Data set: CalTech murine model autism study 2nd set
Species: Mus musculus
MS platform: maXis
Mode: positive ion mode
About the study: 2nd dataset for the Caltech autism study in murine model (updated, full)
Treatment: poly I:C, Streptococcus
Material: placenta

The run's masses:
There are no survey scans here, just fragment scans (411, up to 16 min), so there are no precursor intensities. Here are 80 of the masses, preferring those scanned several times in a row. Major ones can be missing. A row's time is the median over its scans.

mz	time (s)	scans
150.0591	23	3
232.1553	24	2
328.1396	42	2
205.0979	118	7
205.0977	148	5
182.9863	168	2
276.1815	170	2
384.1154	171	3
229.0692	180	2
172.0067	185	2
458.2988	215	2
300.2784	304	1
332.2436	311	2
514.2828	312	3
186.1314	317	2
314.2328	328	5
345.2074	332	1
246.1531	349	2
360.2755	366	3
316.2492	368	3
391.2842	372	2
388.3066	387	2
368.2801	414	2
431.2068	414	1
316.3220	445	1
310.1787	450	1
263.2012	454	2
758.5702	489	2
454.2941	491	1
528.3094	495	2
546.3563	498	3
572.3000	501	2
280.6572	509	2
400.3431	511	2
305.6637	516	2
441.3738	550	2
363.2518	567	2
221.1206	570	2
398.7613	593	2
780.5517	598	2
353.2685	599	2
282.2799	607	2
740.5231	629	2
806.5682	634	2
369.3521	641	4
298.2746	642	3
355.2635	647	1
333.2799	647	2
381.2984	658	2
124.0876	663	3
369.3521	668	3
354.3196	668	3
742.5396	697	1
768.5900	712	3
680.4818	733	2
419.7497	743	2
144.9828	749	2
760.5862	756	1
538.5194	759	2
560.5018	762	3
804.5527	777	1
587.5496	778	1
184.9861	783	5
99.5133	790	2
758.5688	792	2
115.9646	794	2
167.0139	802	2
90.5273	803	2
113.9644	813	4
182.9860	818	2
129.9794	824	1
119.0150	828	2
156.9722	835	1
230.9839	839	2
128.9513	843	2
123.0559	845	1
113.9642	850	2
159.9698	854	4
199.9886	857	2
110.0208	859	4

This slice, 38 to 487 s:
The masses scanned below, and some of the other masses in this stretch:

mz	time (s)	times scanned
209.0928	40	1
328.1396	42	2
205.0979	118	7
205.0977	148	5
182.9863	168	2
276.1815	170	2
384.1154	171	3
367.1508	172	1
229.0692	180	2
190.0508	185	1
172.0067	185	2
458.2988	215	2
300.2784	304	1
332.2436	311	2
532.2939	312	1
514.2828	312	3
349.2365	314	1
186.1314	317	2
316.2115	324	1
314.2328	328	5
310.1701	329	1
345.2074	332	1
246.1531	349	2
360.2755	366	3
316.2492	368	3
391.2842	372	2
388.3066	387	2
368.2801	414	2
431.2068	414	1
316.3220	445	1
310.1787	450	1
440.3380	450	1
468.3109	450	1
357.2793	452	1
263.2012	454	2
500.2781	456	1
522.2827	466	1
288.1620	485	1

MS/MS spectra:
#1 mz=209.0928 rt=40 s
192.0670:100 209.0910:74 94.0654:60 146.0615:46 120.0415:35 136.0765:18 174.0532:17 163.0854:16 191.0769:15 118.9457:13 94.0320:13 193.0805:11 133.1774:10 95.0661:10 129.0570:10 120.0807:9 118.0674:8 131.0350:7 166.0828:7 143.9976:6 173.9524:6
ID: Mass differences fit NH3 to 192.0670. Tentative formulas, best first: C10H13N2O3+, score 0.99. Top candidate: [M+H]+ of C10H12N2O3. Under C10H13N2O3+: assigned ions: 192.0670 C10H10NO3+, 146.0615 C9H8NO+, 136.0765 C8H10NO+, 120.0807 C8H10N+, 94.0654 C6H8N+. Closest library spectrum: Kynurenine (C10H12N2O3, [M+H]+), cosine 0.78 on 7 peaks; too weak to name it.

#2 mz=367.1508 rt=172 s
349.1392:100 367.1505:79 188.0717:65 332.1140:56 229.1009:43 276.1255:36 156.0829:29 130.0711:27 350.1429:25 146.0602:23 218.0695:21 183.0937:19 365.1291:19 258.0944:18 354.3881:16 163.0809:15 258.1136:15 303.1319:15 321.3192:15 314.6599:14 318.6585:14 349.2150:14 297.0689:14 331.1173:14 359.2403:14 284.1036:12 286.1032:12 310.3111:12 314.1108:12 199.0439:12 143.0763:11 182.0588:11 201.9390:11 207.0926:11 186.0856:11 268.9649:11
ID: Best ion formula, uncertain: C17H23N2O7+.

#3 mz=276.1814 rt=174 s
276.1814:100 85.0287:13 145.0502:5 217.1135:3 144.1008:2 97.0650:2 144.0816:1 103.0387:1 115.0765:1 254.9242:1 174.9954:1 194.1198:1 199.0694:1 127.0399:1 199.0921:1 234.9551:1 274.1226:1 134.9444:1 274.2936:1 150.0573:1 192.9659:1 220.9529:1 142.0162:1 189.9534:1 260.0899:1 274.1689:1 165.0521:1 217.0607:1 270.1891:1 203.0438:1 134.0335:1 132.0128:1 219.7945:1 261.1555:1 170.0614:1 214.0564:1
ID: Best ion formula, uncertain: C13H26NO5+. Estimated probability 0.56.
Peak assignments:
  m/z 85.0287 C4H5O2+
  m/z 97.0650 C6H9O+
  m/z 103.0387 C4H7O3+
  m/z 115.0765 C6H11O2+
  m/z 127.0399 C6H7O3+
  m/z 144.0816 C10H10N+
  m/z 145.0502 C6H9O4+
  m/z 276.1814 precursor

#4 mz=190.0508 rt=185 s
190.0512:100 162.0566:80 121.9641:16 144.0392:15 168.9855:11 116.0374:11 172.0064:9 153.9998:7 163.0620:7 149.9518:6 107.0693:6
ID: [M+H]+ of C10H7NO3; best candidate, uncertain: Kynurenic acid, O=C(O)c1cc(=O)c2ccccc2[nH]1. A better scan would help confirm this. Estimated probability 0.67.
Peak assignments:
  m/z 162.0566 C9H8NO2+
  m/z 190.0512 precursor
Ranked candidates for C10H7NO3 [M+H]+:
  Kynurenic acid, O=C(O)c1cc(=O)c2ccccc2[nH]1: 0.67
  none of these: 0.33

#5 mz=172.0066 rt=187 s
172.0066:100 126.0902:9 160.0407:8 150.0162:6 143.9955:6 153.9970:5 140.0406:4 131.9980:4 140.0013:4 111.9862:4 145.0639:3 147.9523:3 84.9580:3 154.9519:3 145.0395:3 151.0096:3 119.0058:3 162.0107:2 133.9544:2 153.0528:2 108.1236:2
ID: Mass differences fit H2O to 153.9970, C2H4O2 to 111.9862.

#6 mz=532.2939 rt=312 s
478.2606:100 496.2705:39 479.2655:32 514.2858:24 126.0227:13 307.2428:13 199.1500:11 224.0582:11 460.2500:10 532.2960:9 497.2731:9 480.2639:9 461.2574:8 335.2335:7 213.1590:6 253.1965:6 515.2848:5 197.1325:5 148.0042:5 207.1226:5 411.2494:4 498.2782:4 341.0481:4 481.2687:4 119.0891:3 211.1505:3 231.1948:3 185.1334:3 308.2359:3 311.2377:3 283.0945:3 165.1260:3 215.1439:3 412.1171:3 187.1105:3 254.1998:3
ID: [M+H]+ of C26H45NO8S; a weak lead is CC(CC(O)C(=O)NCCS(=O)(=O)O)C1CCC2C3C(O)CC4CC(O)CCC4(C)C3CC(O)C12C or something close to it. Estimated probability 0.51.
Peak assignments:
  m/z 126.0227 C2H8NO3S+
  m/z 197.1325 C15H17+
  m/z 199.1500 C15H19+
  m/z 207.1226 C9H19O5+
  m/z 253.1965 C19H25+
  m/z 307.2428 C23H31+
  m/z 460.2500 C23H40O7S+•
  m/z 461.2574 C23H41O7S+
  m/z 514.2858 C26H44NO7S+
  m/z 532.2960 precursor
Ranked candidates for C26H45NO8S [M+H]+:
  CC(CC(O)C(=O)NCCS(=O)(=O)O)C1CCC2C3C(O)CC4CC(O)CCC4(C)C3CC(O)C12C: 0.20
  CC(CC(O)C(=O)NCCS(=O)(=O)O)C1CC(O)C2C3C(O)CC4CC(O)CCC4(C)C3CCC12C: 0.03
  none of these: 0.77

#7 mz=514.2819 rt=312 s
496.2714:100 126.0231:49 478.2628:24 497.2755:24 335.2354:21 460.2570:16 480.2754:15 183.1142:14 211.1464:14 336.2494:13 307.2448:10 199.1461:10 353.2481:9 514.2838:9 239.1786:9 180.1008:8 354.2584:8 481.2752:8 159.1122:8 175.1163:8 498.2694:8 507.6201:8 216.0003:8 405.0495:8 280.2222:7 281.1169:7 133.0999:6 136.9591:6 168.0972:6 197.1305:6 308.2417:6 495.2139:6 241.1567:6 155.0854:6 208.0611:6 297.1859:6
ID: Elutes with scan 6, and together they fit one molecule, C26H45NO8S, as [M+H]+ there and [M+H-H2O]+ here. That would make the ion C26H44NO7S+.

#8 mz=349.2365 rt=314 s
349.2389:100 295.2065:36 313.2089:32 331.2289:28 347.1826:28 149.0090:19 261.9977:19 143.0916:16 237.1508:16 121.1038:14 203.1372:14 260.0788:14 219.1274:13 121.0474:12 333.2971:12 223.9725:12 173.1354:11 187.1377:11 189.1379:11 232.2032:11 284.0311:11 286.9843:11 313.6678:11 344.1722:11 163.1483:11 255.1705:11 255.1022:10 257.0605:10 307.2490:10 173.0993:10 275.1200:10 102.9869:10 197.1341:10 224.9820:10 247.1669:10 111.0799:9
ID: Mass differences fit 3 H2O to 295.2065. Small ions: 163.1483 C12H19+.

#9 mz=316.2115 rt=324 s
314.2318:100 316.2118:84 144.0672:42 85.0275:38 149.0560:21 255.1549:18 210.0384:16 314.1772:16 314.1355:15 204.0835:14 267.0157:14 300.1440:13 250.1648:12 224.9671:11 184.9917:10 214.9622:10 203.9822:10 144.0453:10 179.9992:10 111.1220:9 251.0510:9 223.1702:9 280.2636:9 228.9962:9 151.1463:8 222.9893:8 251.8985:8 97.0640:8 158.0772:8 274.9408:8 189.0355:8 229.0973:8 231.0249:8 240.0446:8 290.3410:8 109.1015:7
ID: Best ion formula, uncertain: C16H30NO5+. A better scan would help confirm this. Much of the strong signal is not assigned to this ion.

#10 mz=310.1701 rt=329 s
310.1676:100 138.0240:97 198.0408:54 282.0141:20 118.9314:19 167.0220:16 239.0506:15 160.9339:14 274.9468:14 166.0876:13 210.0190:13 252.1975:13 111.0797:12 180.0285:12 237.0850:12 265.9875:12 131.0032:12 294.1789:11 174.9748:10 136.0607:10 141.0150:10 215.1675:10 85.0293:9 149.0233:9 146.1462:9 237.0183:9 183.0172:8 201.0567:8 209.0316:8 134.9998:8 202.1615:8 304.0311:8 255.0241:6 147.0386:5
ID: Small ions: 85.0293 C4H5O2+.

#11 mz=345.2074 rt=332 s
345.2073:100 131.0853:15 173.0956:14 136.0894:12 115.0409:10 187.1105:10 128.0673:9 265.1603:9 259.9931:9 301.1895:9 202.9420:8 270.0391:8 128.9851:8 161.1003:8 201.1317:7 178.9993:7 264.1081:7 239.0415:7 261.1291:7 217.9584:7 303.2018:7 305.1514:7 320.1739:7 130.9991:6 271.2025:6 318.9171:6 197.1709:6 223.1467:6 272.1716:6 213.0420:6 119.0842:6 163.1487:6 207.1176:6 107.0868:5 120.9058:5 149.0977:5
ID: The ion is C21H29O4+.

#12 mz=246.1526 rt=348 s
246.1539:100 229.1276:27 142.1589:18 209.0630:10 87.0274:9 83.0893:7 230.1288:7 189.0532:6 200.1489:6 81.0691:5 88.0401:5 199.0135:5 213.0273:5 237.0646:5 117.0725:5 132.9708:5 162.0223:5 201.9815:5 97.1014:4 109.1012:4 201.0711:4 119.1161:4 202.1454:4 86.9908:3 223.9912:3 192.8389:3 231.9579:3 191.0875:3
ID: Likely formula C12H23NO2S ([M+H]+, ion C12H24NO2S+).

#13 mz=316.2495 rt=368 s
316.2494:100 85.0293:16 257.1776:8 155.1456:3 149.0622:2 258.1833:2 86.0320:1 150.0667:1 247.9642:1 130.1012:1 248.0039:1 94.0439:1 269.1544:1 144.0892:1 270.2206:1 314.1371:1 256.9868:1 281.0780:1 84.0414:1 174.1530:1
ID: The ion is C17H34NO4+. Estimated probability 0.94. Class: Fatty Acyls. A better scan would help confirm this.
Peak assignments:
  m/z 85.0293 C4H5O2+
  m/z 316.2494 precursor

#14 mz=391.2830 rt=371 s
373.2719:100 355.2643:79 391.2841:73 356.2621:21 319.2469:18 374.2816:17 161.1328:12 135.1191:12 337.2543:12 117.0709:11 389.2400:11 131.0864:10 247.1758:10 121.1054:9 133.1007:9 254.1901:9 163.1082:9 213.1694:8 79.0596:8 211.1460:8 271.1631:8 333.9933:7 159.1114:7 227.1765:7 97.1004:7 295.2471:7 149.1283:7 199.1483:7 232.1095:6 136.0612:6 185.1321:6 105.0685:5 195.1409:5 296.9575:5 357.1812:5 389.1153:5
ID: Best ion formula, uncertain: C24H39O4+.

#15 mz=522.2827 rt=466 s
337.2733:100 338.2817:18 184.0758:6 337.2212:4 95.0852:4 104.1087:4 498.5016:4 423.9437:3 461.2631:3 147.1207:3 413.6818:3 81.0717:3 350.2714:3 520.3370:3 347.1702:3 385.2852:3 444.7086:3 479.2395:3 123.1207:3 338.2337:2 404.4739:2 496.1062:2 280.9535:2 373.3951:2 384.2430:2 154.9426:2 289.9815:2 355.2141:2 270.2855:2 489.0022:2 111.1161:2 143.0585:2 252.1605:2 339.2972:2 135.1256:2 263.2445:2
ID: Tentatively the lipid LPS 18:2 (C24H44NO9P, [M+H]+). Estimated probability 0.54.
Peak assignments:
  m/z 184.0758 C12H10NO+
  m/z 337.2733 C21H37O3+
  m/z 338.2817 C17H41NO3P+

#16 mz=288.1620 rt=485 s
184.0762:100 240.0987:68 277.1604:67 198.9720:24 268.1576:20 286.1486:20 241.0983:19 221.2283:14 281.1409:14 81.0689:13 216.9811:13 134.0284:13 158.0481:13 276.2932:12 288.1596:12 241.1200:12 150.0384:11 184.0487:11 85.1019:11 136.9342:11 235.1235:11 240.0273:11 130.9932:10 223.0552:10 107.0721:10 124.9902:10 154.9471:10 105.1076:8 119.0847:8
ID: Mass differences fit HF to 268.1576. Small ions: 85.1019 C6H13+.

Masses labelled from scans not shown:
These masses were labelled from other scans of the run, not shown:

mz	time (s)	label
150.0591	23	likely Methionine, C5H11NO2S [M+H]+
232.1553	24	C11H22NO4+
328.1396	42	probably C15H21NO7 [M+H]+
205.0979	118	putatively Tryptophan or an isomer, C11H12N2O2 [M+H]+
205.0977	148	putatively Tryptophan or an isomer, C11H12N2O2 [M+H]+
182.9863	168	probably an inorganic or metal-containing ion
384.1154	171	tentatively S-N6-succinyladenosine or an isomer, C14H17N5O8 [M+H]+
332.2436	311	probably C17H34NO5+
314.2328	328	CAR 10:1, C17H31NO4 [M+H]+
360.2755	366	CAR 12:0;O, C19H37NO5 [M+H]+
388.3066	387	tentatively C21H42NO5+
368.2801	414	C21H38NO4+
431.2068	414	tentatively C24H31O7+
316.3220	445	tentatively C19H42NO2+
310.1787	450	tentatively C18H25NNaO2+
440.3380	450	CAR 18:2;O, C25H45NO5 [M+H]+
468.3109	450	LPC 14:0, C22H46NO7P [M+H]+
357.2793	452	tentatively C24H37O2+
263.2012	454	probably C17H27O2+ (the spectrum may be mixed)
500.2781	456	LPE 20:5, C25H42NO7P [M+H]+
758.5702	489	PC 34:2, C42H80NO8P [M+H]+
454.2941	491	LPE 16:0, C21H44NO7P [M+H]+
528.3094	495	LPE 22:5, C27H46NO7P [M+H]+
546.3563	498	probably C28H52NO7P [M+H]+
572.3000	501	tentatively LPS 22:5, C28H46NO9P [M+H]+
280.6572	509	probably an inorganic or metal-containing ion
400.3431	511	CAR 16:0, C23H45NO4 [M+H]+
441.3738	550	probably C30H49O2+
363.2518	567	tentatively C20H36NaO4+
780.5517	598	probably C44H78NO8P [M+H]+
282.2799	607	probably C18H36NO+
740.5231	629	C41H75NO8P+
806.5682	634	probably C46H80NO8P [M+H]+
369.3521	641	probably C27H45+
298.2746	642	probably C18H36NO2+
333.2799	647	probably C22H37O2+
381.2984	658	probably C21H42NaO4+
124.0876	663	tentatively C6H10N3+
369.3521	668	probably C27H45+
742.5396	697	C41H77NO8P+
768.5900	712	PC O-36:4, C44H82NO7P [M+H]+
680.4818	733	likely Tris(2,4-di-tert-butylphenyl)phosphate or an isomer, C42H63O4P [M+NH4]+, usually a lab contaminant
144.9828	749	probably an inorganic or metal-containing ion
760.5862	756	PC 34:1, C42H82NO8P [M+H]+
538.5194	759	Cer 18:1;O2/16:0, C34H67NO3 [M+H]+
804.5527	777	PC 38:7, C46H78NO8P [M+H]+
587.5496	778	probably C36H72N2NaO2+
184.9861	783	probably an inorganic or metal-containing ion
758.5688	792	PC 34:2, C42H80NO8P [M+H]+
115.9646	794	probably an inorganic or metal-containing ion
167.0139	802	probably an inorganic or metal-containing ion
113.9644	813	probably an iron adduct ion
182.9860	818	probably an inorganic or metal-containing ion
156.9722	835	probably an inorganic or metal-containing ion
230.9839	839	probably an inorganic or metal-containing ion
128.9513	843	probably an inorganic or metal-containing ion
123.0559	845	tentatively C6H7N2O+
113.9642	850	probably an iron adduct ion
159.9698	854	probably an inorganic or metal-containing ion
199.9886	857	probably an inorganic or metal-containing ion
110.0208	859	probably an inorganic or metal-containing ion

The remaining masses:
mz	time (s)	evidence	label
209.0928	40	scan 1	unlabelled
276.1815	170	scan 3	tentatively C13H26NO5+
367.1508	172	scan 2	tentatively C17H23N2O7+
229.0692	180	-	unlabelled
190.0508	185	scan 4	tentatively Kynurenic acid, C10H7NO3 [M+H]+
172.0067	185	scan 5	unlabelled
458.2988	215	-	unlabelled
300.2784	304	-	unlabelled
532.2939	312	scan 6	tentatively CC(CC(O)C(=O)NCCS(=O)(=O)O)C1CCC2C3C(O)CC4CC(O)CCC4(C)C3CC(O)C12C or an isomer, C26H45NO8S [M+H]+
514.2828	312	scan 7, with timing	probably [M+H-H2O]+ of the molecule that gives 532.2939 (C26H45NO8S)
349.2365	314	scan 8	unlabelled
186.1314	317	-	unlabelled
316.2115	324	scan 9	tentatively C16H30NO5+ (the spectrum may be mixed)
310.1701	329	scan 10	unlabelled
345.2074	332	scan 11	probably C21H29O4+
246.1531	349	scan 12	probably C12H23NO2S [M+H]+
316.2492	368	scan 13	probably C17H34NO4+
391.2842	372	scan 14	tentatively C24H39O4+
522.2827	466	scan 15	tentatively LPS 18:2, C24H44NO9P [M+H]+
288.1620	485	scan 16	unlabelled
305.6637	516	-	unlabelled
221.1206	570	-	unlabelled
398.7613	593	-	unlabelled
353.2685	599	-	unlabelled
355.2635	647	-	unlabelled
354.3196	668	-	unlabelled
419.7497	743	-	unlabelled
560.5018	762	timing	probably [M+Na]+ of the molecule that gives 538.5194 (Cer 18:1;O2/16:0)
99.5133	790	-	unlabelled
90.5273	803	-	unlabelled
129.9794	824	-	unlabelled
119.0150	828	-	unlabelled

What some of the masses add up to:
- At 312 s, 2 masses probably come from one molecule, tentatively CC(CC(O)C(=O)NCCS(=O)(=O)O)C1CCC2C3C(O)CC4CC(O)CCC4(C)C3CC(O)C12C or an isomer (C26H45NO8S): 532.2939 [M+H]+ and 514.2828 [M+H-H2O]+.
- At 759 s, 2 masses probably come from one molecule, Cer 18:1;O2/16:0 (C34H67NO3): 538.5194 [M+H]+ and 560.5018 [M+Na]+.